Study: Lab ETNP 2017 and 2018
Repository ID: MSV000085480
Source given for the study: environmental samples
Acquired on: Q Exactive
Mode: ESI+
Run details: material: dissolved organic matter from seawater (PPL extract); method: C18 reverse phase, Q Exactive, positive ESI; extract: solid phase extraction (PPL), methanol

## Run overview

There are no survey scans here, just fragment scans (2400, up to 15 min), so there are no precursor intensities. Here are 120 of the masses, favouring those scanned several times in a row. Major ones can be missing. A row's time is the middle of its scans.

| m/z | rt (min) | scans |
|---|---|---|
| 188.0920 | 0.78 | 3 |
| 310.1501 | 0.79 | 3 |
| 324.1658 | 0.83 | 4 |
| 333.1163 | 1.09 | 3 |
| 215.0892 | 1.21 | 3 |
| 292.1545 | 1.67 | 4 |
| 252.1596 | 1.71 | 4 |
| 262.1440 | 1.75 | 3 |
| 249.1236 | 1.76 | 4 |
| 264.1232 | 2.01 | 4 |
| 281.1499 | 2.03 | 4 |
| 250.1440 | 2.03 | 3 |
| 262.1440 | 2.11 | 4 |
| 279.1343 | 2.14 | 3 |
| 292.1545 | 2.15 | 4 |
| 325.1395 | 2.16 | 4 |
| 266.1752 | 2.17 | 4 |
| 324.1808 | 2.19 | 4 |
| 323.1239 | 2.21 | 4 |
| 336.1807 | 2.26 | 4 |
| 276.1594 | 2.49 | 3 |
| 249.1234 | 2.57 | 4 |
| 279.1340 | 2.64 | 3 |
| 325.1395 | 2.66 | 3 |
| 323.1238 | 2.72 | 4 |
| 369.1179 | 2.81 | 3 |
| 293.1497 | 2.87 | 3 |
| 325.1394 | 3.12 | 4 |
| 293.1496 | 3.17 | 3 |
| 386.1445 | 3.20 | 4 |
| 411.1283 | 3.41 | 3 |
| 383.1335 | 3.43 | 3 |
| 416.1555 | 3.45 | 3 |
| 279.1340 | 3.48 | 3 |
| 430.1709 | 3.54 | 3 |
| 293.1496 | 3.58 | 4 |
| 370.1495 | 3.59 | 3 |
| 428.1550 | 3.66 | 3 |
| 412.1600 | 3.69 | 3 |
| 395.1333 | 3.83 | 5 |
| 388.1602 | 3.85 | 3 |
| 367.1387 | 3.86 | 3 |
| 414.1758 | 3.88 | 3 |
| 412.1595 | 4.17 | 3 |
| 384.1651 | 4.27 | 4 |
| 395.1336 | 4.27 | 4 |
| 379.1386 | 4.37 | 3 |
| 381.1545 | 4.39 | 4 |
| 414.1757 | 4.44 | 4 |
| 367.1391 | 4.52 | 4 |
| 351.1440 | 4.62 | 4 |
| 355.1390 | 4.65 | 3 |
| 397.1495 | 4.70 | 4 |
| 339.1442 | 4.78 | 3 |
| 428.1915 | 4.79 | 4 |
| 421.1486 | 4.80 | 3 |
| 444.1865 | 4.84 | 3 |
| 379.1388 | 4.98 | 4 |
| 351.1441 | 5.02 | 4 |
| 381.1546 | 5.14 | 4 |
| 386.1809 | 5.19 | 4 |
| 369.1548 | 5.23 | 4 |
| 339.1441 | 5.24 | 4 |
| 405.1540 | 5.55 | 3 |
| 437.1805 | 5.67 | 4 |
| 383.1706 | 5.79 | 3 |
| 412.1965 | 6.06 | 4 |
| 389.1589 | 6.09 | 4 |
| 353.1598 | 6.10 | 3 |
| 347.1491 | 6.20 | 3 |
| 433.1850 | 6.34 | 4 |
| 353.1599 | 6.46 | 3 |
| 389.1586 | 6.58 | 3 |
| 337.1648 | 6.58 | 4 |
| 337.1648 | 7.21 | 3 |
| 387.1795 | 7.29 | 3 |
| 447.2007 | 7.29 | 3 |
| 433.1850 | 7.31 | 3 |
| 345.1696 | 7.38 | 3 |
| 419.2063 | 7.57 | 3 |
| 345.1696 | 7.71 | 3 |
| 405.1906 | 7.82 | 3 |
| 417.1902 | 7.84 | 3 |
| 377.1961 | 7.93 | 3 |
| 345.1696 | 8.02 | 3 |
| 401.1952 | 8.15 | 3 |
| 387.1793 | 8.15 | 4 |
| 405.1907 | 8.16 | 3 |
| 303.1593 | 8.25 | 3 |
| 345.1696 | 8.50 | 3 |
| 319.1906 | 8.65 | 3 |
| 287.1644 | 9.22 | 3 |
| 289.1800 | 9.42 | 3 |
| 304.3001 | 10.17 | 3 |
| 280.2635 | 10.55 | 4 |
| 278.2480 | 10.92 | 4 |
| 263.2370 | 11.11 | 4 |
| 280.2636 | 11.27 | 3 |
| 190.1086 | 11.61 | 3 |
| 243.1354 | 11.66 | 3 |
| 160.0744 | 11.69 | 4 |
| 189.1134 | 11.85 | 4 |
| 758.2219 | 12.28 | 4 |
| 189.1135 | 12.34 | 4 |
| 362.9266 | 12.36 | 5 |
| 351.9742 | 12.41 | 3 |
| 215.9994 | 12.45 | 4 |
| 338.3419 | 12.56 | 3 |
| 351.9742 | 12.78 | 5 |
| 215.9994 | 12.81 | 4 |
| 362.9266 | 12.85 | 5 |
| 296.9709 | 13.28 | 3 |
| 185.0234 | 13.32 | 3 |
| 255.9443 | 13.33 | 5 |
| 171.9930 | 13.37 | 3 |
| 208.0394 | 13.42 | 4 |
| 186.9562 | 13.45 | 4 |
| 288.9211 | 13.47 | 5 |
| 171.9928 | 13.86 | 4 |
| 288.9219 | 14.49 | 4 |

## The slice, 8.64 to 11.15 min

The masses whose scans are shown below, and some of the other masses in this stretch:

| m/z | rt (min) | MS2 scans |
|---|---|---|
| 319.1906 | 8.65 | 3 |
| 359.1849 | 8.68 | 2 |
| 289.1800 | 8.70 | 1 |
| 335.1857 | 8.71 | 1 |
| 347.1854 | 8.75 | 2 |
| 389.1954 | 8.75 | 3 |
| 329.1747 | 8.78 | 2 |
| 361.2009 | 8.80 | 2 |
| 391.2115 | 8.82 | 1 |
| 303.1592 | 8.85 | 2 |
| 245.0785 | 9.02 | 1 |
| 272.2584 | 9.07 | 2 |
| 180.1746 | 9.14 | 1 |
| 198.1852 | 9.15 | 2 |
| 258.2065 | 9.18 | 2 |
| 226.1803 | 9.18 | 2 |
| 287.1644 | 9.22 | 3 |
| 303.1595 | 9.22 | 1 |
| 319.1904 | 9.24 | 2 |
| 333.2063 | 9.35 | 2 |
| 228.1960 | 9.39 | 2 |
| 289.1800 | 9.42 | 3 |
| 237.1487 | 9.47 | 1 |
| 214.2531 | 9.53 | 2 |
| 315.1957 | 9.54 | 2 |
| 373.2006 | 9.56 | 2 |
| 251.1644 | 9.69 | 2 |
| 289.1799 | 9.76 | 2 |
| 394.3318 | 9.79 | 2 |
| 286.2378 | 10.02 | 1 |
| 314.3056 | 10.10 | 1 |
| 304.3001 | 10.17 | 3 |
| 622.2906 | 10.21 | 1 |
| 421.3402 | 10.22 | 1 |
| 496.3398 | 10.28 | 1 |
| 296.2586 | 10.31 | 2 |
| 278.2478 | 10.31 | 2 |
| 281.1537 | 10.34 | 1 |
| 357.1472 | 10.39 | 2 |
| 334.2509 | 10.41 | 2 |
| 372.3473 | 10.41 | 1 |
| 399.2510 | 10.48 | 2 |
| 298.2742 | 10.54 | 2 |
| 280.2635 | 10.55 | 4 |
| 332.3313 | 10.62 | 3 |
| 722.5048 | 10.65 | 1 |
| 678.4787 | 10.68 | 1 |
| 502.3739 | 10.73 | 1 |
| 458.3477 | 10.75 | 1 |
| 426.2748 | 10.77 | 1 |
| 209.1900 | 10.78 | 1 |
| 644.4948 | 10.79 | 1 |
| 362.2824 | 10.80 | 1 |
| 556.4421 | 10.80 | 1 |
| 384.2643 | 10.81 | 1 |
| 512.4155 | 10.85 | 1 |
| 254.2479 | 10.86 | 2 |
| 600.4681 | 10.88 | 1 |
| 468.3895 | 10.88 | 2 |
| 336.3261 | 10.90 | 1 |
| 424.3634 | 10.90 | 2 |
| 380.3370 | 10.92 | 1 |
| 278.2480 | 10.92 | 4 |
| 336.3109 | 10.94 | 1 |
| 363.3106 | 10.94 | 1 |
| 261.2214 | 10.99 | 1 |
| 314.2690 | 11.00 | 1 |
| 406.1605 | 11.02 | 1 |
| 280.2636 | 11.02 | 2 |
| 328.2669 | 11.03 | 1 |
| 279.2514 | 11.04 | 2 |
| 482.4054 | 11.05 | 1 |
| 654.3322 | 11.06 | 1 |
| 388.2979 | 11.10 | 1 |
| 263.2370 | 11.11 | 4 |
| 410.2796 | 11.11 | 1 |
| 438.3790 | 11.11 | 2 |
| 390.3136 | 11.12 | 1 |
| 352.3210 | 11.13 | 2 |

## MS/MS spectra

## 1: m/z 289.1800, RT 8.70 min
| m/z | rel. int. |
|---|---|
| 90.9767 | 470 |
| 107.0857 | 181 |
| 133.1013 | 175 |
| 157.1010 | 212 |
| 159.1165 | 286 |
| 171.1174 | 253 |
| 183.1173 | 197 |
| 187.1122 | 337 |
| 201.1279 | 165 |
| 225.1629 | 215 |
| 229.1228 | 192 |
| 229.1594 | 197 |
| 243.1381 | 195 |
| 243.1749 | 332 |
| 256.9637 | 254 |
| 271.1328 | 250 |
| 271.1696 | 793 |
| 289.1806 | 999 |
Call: The ion is C18H25O3+. Confidence 0.98.
Peak assignments:
- 289.1806 C18H25O3+ (precursor)
- 271.1696 C18H23O2+
- 243.1749 C17H23O+
- 243.1381 C16H19O2+
- 229.1594 C16H21O+
- 229.1228 C15H17O2+
- 201.1279 C14H17O+
- 187.1122 C13H15O+
- 183.1173 C14H15+
- 171.1174 C13H15+
- 159.1165 C12H15+
- 157.1010 C12H13+
- 133.1013 C10H13+
- 107.0857 C8H11+

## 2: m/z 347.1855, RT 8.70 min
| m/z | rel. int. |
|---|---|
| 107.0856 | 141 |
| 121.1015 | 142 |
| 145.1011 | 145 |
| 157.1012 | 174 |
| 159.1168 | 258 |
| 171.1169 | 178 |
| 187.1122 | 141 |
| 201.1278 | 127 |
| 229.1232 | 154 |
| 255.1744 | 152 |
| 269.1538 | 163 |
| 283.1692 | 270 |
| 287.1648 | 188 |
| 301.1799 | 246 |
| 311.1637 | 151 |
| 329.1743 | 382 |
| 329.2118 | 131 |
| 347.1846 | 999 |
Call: The ion is C20H27O5+. Confidence 0.99.
Peak assignments:
- 347.1846 C20H27O5+ (precursor)
- 329.1743 C20H25O4+
- 311.1637 C20H23O3+
- 301.1799 C19H25O3+
- 287.1648 C18H23O3+
- 283.1692 C19H23O2+
- 269.1538 C18H21O2+
- 255.1744 C18H23O+
- 229.1232 C15H17O2+
- 201.1278 C14H17O+
- 187.1122 C13H15O+
- 171.1169 C13H15+
- 159.1168 C12H15+
- 157.1012 C12H13+
- 145.1011 C11H13+
- 121.1015 C9H13+
- 107.0856 C8H11+

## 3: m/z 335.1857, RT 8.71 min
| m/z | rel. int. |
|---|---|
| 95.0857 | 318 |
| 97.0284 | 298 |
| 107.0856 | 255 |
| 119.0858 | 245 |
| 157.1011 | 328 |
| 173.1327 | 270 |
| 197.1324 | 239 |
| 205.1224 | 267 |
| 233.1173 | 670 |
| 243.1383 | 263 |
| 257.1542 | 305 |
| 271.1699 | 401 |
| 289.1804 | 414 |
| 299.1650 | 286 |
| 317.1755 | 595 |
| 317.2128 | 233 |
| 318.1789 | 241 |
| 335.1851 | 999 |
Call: The ion is C19H27O5+. Confidence 1.00.
Peak assignments:
- 335.1851 C19H27O5+ (precursor)
- 317.1755 C19H25O4+
- 299.1650 C19H23O3+
- 289.1804 C18H25O3+
- 271.1699 C18H23O2+
- 257.1542 C17H21O2+
- 243.1383 C16H19O2+
- 233.1173 C14H17O3+
- 205.1224 C13H17O2+
- 197.1324 C15H17+
- 173.1327 C13H17+
- 157.1011 C12H13+
- 119.0858 C9H11+
- 107.0856 C8H11+
- 97.0284 C5H5O2+
- 95.0857 C7H11+

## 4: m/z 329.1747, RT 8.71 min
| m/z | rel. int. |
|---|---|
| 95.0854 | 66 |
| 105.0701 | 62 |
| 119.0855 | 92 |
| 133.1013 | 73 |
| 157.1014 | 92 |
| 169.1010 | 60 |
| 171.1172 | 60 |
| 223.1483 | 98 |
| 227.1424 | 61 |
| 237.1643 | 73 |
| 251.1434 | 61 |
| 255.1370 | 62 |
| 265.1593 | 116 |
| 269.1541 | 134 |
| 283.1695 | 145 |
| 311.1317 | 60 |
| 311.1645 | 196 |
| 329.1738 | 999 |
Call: The ion is C20H25O4+. Confidence 0.99.
Peak assignments:
- 329.1738 C20H25O4+ (precursor)
- 311.1645 C20H23O3+
- 283.1695 C19H23O2+
- 269.1541 C18H21O2+
- 265.1593 C19H21O+
- 251.1434 C18H19O+
- 237.1643 C18H21+
- 227.1424 C16H19O+
- 223.1483 C17H19+
- 171.1172 C13H15+
- 169.1010 C13H13+
- 157.1014 C12H13+
- 133.1013 C10H13+
- 119.0855 C9H11+
- 105.0701 C8H9+
- 95.0854 C7H11+

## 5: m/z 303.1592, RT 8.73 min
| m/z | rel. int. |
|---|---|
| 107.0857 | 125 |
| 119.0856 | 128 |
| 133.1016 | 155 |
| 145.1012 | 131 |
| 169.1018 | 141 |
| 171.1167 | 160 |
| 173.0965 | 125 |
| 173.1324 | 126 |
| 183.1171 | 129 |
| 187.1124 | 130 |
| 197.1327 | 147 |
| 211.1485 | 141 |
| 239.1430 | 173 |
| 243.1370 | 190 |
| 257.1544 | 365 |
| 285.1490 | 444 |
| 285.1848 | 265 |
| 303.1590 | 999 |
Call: The ion is C18H23O4+. Confidence 1.00.
Peak assignments:
- 303.1590 C18H23O4+ (precursor)
- 285.1490 C18H21O3+
- 257.1544 C17H21O2+
- 239.1430 C17H19O+
- 211.1485 C16H19+
- 197.1327 C15H17+
- 187.1124 C13H15O+
- 183.1171 C14H15+
- 173.1324 C13H17+
- 173.0965 C12H13O+
- 171.1167 C13H15+
- 169.1018 C13H13+
- 145.1012 C11H13+
- 133.1016 C10H13+
- 119.0856 C9H11+
- 107.0857 C8H11+

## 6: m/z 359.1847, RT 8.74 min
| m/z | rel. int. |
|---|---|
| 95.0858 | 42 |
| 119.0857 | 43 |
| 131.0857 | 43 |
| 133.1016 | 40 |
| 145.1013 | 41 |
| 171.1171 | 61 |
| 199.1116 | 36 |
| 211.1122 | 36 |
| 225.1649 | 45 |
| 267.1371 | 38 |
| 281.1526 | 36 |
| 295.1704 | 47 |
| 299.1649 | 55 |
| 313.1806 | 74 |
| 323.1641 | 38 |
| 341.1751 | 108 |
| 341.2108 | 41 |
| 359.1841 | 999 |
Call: The ion is C21H27O5+. Confidence 1.00.
Peak assignments:
- 359.1841 C21H27O5+ (precursor)
- 341.1751 C21H25O4+
- 323.1641 C21H23O3+
- 313.1806 C20H25O3+
- 299.1649 C19H23O3+
- 295.1704 C20H23O2+
- 225.1649 C17H21+
- 211.1122 C15H15O+
- 199.1116 C14H15O+
- 171.1171 C13H15+
- 145.1013 C11H13+
- 133.1016 C10H13+
- 131.0857 C10H11+
- 119.0857 C9H11+
- 95.0858 C7H11+

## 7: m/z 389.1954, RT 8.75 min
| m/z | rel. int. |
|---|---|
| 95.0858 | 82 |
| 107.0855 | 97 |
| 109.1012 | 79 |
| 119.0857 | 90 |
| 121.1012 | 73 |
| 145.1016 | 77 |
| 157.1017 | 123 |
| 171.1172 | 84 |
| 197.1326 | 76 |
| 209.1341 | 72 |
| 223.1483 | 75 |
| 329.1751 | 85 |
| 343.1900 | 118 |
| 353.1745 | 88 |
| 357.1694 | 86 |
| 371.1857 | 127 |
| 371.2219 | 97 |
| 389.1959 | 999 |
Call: The ion is C22H29O6+. Confidence 0.98.
Peak assignments:
- 389.1959 C22H29O6+ (precursor)
- 371.1857 C22H27O5+
- 357.1694 C21H25O5+
- 353.1745 C22H25O4+
- 343.1900 C21H27O4+
- 329.1751 C20H25O4+
- 223.1483 C17H19+
- 197.1326 C15H17+
- 171.1172 C13H15+
- 157.1017 C12H13+
- 145.1016 C11H13+
- 121.1012 C9H13+
- 119.0857 C9H11+
- 109.1012 C8H13+
- 107.0855 C8H11+
- 95.0858 C7H11+

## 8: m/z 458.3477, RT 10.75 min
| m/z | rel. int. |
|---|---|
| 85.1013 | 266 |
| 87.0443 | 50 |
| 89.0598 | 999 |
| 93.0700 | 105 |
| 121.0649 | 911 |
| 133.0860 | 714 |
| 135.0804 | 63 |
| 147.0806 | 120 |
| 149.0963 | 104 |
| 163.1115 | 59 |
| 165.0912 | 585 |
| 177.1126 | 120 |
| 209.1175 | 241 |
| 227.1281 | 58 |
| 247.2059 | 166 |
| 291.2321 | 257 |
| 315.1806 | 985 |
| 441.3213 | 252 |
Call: Ion C25H48NO6+, likely [M+NH4]+ of C25H44O6; structure open. Confidence 1.00. Likely class: Benzene and substituted derivatives.
Peak assignments:
- 441.3213 C25H45O6+
- 315.1806 C16H27O6+
- 247.2059 C17H27O+
- 227.1281 C12H19O4+
- 209.1175 C12H17O3+
- 165.0912 C10H13O2+
- 163.1115 C11H15O+
- 149.0963 C10H13O+
- 147.0806 C10H11O+
- 135.0804 C9H11O+
- 121.0649 C8H9O+
- 93.0700 C7H9+
- 87.0443 C4H7O2+
- 85.1013 C6H13+
Structure candidates for C25H44O6 [M+NH4]+, most likely first:
- CCCCCCC(C)(C)c1ccc(OCCOCCOCCOCCOCCO)cc1 (0.28)
- CCCCCCCCCc1ccc(OCCOCCOCCOCCOCCO)cc1 (0.14)
- something else (0.58)

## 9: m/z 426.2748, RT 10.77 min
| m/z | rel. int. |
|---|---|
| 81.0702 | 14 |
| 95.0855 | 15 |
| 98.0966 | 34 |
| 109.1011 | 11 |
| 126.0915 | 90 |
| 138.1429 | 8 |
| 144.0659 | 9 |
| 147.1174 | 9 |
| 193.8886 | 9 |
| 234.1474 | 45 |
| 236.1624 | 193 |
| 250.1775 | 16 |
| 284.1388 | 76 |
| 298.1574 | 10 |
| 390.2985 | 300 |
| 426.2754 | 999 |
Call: Neutral losses: HCl to 390.2985. Small ions: 126.0915 C7H12NO+, 98.0966 C6H12N+, 95.0855 C7H11+. Formula: undetermined. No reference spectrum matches.

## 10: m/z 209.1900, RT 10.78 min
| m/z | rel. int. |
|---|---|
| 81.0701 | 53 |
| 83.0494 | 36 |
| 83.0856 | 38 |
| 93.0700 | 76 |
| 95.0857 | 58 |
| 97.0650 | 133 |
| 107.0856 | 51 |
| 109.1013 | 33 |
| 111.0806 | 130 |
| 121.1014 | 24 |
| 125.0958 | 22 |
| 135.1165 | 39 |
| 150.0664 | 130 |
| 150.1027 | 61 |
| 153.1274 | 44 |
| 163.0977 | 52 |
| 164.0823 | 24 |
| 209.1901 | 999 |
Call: Ion C14H25O+, likely [M+H]+ of C14H24O; structure open. Confidence 0.89.
Peak assignments:
- 209.1901 C14H25O+ (precursor)
- 153.1274 C10H17O+
- 135.1165 C10H15+
- 125.0958 C8H13O+
- 121.1014 C9H13+
- 111.0806 C7H11O+
- 109.1013 C8H13+
- 107.0856 C8H11+
- 97.0650 C6H9O+
- 95.0857 C7H11+
- 93.0700 C7H9+
- 83.0856 C6H11+
- 83.0494 C5H7O+
- 81.0701 C6H9+

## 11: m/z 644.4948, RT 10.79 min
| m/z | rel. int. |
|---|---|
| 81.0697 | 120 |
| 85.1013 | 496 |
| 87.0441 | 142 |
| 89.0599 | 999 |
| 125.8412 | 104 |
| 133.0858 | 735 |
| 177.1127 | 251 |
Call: [M+NH4]+ of C32H66O11; a weak lead is CCCCCCCCCCCCOCCOCCOCCOCCOCCOCCOCCOCCOCCOCCO or something close to it. Confidence 0.64. Likely class: Organooxygen compounds.
Peak assignments:
- 177.1127 C8H17O4+
- 133.0858 C6H13O3+
- 89.0599 C4H9O2+
- 87.0441 C4H7O2+
- 85.1013 C6H13+
- 81.0697 C6H9+

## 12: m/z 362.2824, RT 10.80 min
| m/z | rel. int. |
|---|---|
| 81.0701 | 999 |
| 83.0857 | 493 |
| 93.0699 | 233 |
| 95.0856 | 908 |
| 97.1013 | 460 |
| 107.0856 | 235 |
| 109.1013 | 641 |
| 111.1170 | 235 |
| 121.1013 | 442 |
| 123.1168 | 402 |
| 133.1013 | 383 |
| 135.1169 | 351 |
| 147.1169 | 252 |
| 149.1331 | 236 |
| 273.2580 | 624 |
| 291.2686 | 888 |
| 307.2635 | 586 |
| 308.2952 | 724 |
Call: Small ions: 149.1331 C11H17+, 147.1169 C11H15+, 135.1169 C10H15+, 133.1013 C10H13+, 123.1168 C9H15+, 121.1013 C9H13+, 111.1170 C8H15+, 109.1013 C8H13+, 107.0856 C8H11+, 97.1013 C7H13+, 95.0856 C7H11+, 93.0699 C7H9+, 83.0857 C6H11+, 81.0701 C6H9+. Formula: undetermined. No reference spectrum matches.

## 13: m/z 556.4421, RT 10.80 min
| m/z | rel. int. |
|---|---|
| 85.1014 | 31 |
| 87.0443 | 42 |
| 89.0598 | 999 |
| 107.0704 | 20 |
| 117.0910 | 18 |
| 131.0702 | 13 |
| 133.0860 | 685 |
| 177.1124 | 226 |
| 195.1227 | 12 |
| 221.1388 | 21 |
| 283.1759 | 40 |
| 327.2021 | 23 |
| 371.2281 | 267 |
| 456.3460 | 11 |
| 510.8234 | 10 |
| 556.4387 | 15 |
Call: [M+NH4]+ of C28H58O9; probably Octaethylene glycol monododecyl ether, CCCCCCCCCCCCOCCOCCOCCOCCOCCOCCOCCOCCO or a near isomer. Confidence 0.75. Likely class: Organooxygen compounds.
Peak assignments:
- 556.4387 C28H62NO9+ (precursor)
- 371.2281 C16H35O9+
- 283.1759 C12H27O7+
- 177.1124 C8H17O4+
- 133.0860 C6H13O3+
- 89.0598 C4H9O2+
- 87.0443 C4H7O2+

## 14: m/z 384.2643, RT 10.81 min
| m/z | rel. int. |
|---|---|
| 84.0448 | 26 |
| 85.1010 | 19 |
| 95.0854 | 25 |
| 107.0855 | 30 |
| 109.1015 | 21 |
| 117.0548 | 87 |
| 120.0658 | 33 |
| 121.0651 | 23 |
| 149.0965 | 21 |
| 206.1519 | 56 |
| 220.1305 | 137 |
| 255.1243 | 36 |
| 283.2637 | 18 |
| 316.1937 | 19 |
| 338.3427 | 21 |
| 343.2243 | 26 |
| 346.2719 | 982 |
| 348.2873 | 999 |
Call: Neutral losses: HCl to 348.2873. Small ions: 117.0548 C5H9O3+. Formula: undetermined. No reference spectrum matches.

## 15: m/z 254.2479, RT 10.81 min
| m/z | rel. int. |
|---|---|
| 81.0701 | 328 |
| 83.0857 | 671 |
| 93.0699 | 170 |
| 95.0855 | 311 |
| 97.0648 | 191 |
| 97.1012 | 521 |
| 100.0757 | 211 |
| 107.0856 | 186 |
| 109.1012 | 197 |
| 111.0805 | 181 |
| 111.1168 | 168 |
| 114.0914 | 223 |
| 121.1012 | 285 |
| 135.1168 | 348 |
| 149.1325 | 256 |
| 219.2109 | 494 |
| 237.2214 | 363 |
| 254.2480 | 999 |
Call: Ion C16H32NO+, likely [M+H]+ of C16H31NO; structure open. Confidence 0.74. Likely class: Fatty Acyls.
Peak assignments:
- 254.2480 C16H32NO+ (precursor)
- 237.2214 C16H29O+
- 219.2109 C16H27+
- 135.1168 C10H15+
- 121.1012 C9H13+
- 114.0914 C6H12NO+
- 111.1168 C8H15+
- 111.0805 C7H11O+
- 109.1012 C8H13+
- 107.0856 C8H11+
- 100.0757 C5H10NO+
- 97.1012 C7H13+
- 97.0648 C6H9O+
- 95.0855 C7H11+
- 93.0699 C7H9+
- 83.0857 C6H11+
- 81.0701 C6H9+

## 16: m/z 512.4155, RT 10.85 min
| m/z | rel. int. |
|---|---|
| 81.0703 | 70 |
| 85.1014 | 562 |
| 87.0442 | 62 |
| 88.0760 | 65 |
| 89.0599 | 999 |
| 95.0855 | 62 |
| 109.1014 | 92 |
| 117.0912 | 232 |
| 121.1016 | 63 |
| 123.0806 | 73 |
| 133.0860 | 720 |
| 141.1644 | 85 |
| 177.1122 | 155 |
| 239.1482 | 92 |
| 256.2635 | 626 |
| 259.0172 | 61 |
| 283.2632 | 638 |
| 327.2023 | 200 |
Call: Best ion formula, uncertain: C26H58NO8+. Confidence 0.87. Likely class: Organooxygen compounds. A better scan would help confirm this.
Peak assignments:
- 327.2023 C14H31O8+
- 256.2635 C16H34NO+
- 239.1482 C10H23O6+
- 177.1122 C8H17O4+
- 141.1644 C10H21+
- 133.0860 C6H13O3+
- 123.0806 C8H11O+
- 121.1016 C9H13+
- 117.0912 C6H13O2+
- 109.1014 C8H13+
- 95.0855 C7H11+
- 89.0599 C4H9O2+
- 87.0442 C4H7O2+
- 85.1014 C6H13+
- 81.0703 C6H9+

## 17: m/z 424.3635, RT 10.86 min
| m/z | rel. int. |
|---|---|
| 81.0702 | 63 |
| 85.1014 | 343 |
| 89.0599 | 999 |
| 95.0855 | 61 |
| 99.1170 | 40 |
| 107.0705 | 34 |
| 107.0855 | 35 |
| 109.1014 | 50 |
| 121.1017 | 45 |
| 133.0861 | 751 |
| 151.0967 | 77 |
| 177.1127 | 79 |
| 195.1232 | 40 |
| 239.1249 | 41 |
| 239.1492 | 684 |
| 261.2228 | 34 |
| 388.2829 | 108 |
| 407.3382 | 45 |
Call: [M+NH4]+ of C22H46O6; probably Laureth-5, CCCCCCCCCCCCOCCOCCOCCOCCOCCO or a near isomer. Confidence 0.79. Likely class: Organooxygen compounds.
Peak assignments:
- 407.3382 C22H47O6+
- 239.1492 C10H23O6+
- 151.0967 C6H15O4+
- 121.1017 C9H13+
- 109.1014 C8H13+
- 99.1170 C7H15+
- 95.0855 C7H11+
- 85.1014 C6H13+
- 81.0702 C6H9+

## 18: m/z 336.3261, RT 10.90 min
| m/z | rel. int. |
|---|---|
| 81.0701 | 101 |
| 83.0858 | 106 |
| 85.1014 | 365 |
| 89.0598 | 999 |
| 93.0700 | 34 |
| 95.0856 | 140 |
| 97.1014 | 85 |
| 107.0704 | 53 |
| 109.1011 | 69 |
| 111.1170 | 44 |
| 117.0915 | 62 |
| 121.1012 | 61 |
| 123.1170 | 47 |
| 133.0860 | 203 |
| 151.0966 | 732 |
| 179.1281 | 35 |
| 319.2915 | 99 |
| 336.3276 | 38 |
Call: Best ion formula, uncertain: C22H42NO+. A better scan would help confirm this. Much of the strong signal is not assigned to this ion.

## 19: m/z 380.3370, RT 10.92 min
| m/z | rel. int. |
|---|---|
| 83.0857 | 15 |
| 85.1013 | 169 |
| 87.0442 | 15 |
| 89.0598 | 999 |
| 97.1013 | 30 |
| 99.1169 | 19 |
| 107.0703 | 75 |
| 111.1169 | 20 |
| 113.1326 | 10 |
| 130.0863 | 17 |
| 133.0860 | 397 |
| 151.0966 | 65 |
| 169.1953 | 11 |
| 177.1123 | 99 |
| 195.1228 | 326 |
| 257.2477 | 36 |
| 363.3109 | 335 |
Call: [M+NH4]+ of C20H42O5; probably 3,6,9,12-Tetraoxatetracosan-1-ol, CCCCCCCCCCCCOCCOCCOCCOCCO or a near isomer. Confidence 0.83. Likely class: Organooxygen compounds.
Peak assignments:
- 363.3109 C20H43O5+
- 195.1228 C8H19O5+
- 151.0966 C6H15O4+
- 107.0703 C4H11O3+
- 85.1013 C6H13+

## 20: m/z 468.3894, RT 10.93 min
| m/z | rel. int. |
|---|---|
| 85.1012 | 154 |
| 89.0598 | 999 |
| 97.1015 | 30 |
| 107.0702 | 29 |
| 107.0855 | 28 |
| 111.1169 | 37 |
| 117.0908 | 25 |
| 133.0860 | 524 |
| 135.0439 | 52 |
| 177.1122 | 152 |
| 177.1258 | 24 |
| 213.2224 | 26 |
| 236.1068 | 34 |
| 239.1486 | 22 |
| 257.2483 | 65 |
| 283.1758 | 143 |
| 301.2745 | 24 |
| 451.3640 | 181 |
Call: Ion C24H54NO7+, likely [M+NH4]+ of C24H50O7; structure open. Confidence 0.82. Likely class: Organooxygen compounds.
Peak assignments:
- 451.3640 C24H51O7+
- 283.1758 C12H27O7+
- 257.2483 C16H33O2+
- 135.0439 C8H7O2+
- 85.1012 C6H13+
Structure candidates for C24H50O7 [M+NH4]+, most likely first:
- Hexaethylene glycol monododecyl ether, CCCCCCCCCCCCOCCOCCOCCOCCOCCOCCO (0.38)
- CCCCCCCCCCC(C)OCCOCCOCCOCCOCCOCCO (in silico) (0.05)
- something else (0.57)

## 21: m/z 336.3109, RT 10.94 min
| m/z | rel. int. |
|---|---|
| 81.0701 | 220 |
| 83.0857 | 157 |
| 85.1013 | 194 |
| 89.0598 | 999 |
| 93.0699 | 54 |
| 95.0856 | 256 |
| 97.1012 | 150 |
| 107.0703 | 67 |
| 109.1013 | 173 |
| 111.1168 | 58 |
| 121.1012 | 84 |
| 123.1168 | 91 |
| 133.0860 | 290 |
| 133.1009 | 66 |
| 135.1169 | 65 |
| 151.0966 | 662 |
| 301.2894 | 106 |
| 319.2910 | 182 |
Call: [M+NH4]+ of C18H38O4; probably Triethylene Glycol Monododecyl Ether, CCCCCCCCCCCCOCCOCCOCCO or a near isomer. Confidence 0.78. Likely class: Organooxygen compounds.
Peak assignments:
- 151.0966 C6H15O4+
- 135.1169 C10H15+
- 133.1009 C10H13+
- 123.1168 C9H15+
- 121.1012 C9H13+
- 111.1168 C8H15+
- 109.1013 C8H13+
- 107.0703 C4H11O3+
- 97.1012 C7H13+
- 95.0856 C7H11+
- 93.0699 C7H9+
- 85.1013 C6H13+
- 83.0857 C6H11+
- 81.0701 C6H9+

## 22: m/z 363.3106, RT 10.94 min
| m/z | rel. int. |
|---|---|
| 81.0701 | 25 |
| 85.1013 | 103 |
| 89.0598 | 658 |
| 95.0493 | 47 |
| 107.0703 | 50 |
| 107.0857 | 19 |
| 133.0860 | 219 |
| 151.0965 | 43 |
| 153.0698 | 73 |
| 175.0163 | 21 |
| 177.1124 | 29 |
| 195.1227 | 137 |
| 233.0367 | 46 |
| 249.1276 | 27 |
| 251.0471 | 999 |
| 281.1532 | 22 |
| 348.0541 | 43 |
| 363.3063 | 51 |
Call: Elutes with scan 19, and the two masses fit one molecule, C20H42O5, as [M+NH4]+ there and [M+H]+ here. The ion is then C20H43O5+.
Peak assignments:
- 195.1227 C8H19O5+
- 151.0965 C6H15O4+
- 107.0703 C4H11O3+
- 95.0493 C6H7O+
- 85.1013 C6H13+

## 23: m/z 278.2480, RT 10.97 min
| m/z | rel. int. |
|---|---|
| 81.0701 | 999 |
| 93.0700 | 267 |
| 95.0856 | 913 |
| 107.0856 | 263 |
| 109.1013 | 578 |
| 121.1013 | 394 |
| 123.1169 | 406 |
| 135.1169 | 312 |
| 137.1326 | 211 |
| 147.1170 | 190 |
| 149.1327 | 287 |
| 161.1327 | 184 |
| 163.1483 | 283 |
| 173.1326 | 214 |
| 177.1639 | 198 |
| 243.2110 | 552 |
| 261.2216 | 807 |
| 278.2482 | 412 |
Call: Probably FA 18:3 amide, C18H31NO, as [M+H]+. Confidence 0.76.
Peak assignments:
- 278.2482 C18H32NO+ (precursor)
- 261.2216 C18H29O+
- 243.2110 C18H27+
- 177.1639 C13H21+
- 163.1483 C12H19+
- 161.1327 C12H17+
- 149.1327 C11H17+
- 147.1170 C11H15+
- 137.1326 C10H17+
- 135.1169 C10H15+
- 123.1169 C9H15+
- 121.1013 C9H13+
- 109.1013 C8H13+
- 107.0856 C8H11+
- 95.0856 C7H11+
- 93.0700 C7H9+
- 81.0701 C6H9+

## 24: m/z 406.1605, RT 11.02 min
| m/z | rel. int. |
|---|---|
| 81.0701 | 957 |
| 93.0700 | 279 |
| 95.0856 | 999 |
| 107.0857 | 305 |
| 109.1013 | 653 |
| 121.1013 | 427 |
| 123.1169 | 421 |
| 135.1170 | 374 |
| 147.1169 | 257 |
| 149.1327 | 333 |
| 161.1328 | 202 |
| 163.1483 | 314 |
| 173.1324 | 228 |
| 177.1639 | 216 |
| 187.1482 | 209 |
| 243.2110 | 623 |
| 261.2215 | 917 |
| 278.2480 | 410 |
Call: Small ions: 173.1324 C13H17+, 163.1483 C12H19+, 161.1328 C12H17+, 149.1327 C11H17+, 147.1169 C11H15+, 135.1170 C10H15+, 123.1169 C9H15+, 121.1013 C9H13+, 109.1013 C8H13+, 107.0857 C8H11+, 95.0856 C7H11+, 93.0700 C7H9+, 81.0701 C6H9+. Ranked ion formulas (unconfirmed): C22H29ClNO2S+, score 0.30. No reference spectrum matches.

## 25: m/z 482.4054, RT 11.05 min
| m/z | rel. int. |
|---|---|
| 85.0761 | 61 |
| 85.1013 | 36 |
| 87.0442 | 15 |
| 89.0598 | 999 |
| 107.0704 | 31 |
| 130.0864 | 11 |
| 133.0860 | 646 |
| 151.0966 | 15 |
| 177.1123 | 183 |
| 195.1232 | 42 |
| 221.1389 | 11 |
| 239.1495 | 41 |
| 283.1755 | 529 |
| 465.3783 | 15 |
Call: Ion C25H56NO7+, likely [M+NH4]+ of C25H52O7; structure open. Confidence 0.89. Likely class: Organooxygen compounds.
Peak assignments:
- 283.1755 C12H27O7+
- 239.1495 C10H23O6+
- 195.1232 C8H19O5+
Structure candidates for C25H52O7 [M+NH4]+, most likely first:
- CCCCCCCCCCCCCOCCOCCOCCOCCOCCOCCO (0.27)
- CCCCCCCCCCCC(C)OCCOCCOCCOCCOCCOCCO (in silico) (0.08)
- something else (0.65)

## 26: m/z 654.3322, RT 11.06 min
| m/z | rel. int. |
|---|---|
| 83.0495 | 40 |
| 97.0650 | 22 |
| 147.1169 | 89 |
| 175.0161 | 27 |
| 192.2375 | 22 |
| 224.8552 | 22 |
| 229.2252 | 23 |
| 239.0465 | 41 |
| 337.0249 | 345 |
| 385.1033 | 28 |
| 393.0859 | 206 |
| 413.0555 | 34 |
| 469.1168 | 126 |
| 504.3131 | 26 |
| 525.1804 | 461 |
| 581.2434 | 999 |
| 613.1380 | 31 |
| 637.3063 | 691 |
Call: Tentatively CC(C)(C)c1ccc(OP2(=O)OCC3(CO2)COP(=O)(Oc2ccc(C(C)(C)C)cc2C(C)(C)C)OC3)c(C(C)(C)C)c1 (C33H50O8P2, [M+NH4]+). Confidence 0.66. Likely class: Organic phosphoric acids and derivatives.
Peak assignments:
- 637.3063 C33H51O8P2+
- 581.2434 C29H43O8P2+
- 525.1804 C25H35O8P2+
- 469.1168 C21H27O8P2+
- 393.0859 C15H23O8P2+
- 337.0249 C11H15O8P2+
- 239.0465 C11H12O4P+
- 147.1169 C11H15+
- 83.0495 C5H7O+
Structure candidates for C33H50O8P2 [M+NH4]+, most likely first:
- CC(C)(C)c1ccc(OP2(=O)OCC3(CO2)COP(=O)(Oc2ccc(C(C)(C)C)cc2C(C)(C)C)OC3)c(C(C)(C)C)c1 (0.66)
- something else (0.34)

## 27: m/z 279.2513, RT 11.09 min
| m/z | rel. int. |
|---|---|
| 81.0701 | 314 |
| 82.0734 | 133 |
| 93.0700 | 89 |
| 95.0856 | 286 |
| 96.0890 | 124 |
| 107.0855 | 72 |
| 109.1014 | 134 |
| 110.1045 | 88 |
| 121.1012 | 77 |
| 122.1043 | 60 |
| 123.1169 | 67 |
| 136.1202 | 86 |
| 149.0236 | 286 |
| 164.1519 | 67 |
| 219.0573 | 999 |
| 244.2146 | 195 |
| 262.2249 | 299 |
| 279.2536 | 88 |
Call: The ion is C18H32NO+. The selected precursor is its M+1 isotope peak.

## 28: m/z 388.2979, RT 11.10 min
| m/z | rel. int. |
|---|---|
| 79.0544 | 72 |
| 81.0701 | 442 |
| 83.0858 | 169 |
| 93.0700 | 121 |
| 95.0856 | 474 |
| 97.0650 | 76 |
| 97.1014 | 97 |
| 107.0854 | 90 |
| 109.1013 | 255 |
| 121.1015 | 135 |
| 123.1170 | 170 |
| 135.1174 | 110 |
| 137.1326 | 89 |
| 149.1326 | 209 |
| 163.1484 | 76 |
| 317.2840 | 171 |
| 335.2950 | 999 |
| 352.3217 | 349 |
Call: Neutral losses: HCl to 352.3217. Small ions: 163.1484 C12H19+, 149.1326 C11H17+, 137.1326 C10H17+, 123.1170 C9H15+, 121.1015 C9H13+, 109.1013 C8H13+, 107.0854 C8H11+, 97.1014 C7H13+, 97.0650 C6H9O+, 95.0856 C7H11+, 93.0700 C7H9+, 83.0858 C6H11+, 81.0701 C6H9+, 79.0544 C6H7+. Ranked ion formulas (unconfirmed): C21H43NO3P+, score 0.09. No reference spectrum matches.

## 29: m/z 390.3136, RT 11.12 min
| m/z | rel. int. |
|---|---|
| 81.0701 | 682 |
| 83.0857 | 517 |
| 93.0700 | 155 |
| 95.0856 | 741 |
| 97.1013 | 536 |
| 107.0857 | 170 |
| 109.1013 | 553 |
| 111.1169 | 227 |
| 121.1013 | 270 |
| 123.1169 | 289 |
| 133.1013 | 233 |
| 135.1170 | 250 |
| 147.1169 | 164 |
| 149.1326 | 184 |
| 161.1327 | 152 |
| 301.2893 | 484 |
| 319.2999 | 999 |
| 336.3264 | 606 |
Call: Small ions: 161.1327 C12H17+, 149.1326 C11H17+, 147.1169 C11H15+, 135.1170 C10H15+, 133.1013 C10H13+, 123.1169 C9H15+, 121.1013 C9H13+, 111.1169 C8H15+, 109.1013 C8H13+, 107.0857 C8H11+, 97.1013 C7H13+, 95.0856 C7H11+, 93.0700 C7H9+, 83.0857 C6H11+, 81.0701 C6H9+. Formula: undetermined. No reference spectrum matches.

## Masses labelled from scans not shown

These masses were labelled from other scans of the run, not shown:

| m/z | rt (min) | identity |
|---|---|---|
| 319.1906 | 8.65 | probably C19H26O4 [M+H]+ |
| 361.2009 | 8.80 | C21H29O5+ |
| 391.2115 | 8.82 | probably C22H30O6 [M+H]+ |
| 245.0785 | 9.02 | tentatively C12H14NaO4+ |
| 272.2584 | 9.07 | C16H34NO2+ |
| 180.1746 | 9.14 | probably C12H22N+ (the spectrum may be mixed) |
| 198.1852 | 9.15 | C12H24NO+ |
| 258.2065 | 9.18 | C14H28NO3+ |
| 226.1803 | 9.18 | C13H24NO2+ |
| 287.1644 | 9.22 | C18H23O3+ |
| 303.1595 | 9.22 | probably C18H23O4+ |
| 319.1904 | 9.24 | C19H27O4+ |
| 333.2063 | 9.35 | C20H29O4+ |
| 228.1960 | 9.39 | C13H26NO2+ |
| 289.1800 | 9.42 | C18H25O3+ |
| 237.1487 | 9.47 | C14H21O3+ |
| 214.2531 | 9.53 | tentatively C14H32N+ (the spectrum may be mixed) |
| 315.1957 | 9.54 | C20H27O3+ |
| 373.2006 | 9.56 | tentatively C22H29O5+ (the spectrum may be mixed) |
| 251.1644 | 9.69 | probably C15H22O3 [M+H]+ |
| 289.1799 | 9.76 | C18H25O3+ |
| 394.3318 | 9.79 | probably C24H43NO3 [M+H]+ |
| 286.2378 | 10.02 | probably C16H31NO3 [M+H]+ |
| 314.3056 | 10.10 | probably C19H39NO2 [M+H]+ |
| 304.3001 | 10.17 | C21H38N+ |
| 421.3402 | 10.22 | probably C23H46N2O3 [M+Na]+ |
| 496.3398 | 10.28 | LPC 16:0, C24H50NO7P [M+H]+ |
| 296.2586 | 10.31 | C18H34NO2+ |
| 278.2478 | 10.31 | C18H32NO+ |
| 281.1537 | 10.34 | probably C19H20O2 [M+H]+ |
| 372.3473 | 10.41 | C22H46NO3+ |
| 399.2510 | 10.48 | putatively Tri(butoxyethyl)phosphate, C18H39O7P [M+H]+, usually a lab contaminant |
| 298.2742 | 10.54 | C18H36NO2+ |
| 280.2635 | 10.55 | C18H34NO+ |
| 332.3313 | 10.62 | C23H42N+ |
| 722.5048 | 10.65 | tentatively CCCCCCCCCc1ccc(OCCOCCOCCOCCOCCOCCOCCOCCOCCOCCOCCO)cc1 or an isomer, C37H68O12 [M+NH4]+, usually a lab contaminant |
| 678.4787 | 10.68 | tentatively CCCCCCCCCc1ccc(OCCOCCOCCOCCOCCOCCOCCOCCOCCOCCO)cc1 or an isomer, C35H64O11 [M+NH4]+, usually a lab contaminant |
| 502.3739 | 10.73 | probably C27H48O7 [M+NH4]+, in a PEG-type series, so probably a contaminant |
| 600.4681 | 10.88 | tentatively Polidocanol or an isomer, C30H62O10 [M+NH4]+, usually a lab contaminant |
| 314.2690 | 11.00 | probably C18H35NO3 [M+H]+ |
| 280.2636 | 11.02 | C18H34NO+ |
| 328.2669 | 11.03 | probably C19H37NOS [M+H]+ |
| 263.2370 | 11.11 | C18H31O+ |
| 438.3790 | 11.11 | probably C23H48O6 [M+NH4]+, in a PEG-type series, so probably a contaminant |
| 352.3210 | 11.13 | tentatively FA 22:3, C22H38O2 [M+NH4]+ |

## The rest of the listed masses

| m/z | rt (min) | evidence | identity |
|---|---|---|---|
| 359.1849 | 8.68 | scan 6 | C21H27O5+ |
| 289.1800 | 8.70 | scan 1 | C18H25O3+ |
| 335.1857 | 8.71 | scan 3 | C19H27O5+ |
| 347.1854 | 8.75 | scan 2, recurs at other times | C20H27O5+ (perhaps background, or a peak's tail) |
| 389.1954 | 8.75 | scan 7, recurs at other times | C22H29O6+ (perhaps background, or a peak's tail) |
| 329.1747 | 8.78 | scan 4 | C20H25O4+ |
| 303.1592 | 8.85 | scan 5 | C18H23O4+ |
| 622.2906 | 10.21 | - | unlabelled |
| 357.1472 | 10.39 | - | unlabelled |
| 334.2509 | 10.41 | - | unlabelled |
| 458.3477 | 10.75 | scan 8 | probably C25H44O6 [M+NH4]+, in a PEG-type series, so probably a contaminant |
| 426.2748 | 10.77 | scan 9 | unlabelled |
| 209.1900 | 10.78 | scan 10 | probably C14H24O [M+H]+ |
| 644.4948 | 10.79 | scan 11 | tentatively CCCCCCCCCCCCOCCOCCOCCOCCOCCOCCOCCOCCOCCOCCO or an isomer, C32H66O11 [M+NH4]+, usually a lab contaminant |
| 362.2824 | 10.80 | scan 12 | unlabelled |
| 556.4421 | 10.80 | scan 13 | likely Octaethylene glycol monododecyl ether or an isomer, C28H58O9 [M+NH4]+, usually a lab contaminant |
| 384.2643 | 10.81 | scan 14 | unlabelled |
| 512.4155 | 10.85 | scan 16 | tentatively C26H58NO8+, in a PEG-type series, so probably a contaminant |
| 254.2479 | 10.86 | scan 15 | probably C16H31NO [M+H]+ |
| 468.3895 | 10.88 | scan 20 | probably C24H50O7 [M+NH4]+, in a PEG-type series, so probably a contaminant |
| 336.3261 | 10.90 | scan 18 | tentatively C22H42NO+ (the spectrum may be mixed) |
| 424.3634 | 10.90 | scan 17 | likely Laureth-5 or an isomer, C22H46O6 [M+NH4]+, usually a lab contaminant |
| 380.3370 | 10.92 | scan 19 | likely 3,6,9,12-Tetraoxatetracosan-1-ol or an isomer, C20H42O5 [M+NH4]+, usually a lab contaminant |
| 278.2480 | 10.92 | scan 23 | likely FA 18:3 amide, C18H31NO [M+H]+ |
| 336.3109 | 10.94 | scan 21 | likely Triethylene Glycol Monododecyl Ether or an isomer, C18H38O4 [M+NH4]+, usually a lab contaminant |
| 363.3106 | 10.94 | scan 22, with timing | probably [M+H]+ of the molecule that gives 380.3370 (likely 3,6,9,12-Tetraoxatetracosan-1-ol or an isomer), usually a lab contaminant |
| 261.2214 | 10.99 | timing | probably [M+H-NH3]+ of the molecule that gives 278.2480 (likely FA 18:3 amide) |
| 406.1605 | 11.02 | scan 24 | unlabelled |
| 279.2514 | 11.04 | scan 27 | perhaps an isotope peak of C18H32NO+ |
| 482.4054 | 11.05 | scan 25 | probably C25H52O7 [M+NH4]+, in a PEG-type series, so probably a contaminant |
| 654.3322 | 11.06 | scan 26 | tentatively CC(C)(C)c1ccc(OP2(=O)OCC3(CO2)COP(=O)(Oc2ccc(C(C)(C)C)cc2C(C)(C)C)OC3)c(C(C)(C)C)c1, C33H50O8P2 [M+NH4]+, usually a lab contaminant |
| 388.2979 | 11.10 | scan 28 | unlabelled |
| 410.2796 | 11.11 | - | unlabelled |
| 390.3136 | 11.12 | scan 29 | unlabelled |

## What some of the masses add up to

- At 10.92 min, 2 masses probably come from one molecule, likely 3,6,9,12-Tetraoxatetracosan-1-ol or an isomer (C20H42O5), usually a lab contaminant: 380.3370 [M+NH4]+ and 363.3106 [M+H]+.
- At 10.92 min, 2 masses probably come from one molecule, likely FA 18:3 amide (C18H31NO): 278.2480 [M+H]+ and 261.2214 [M+H-NH3]+.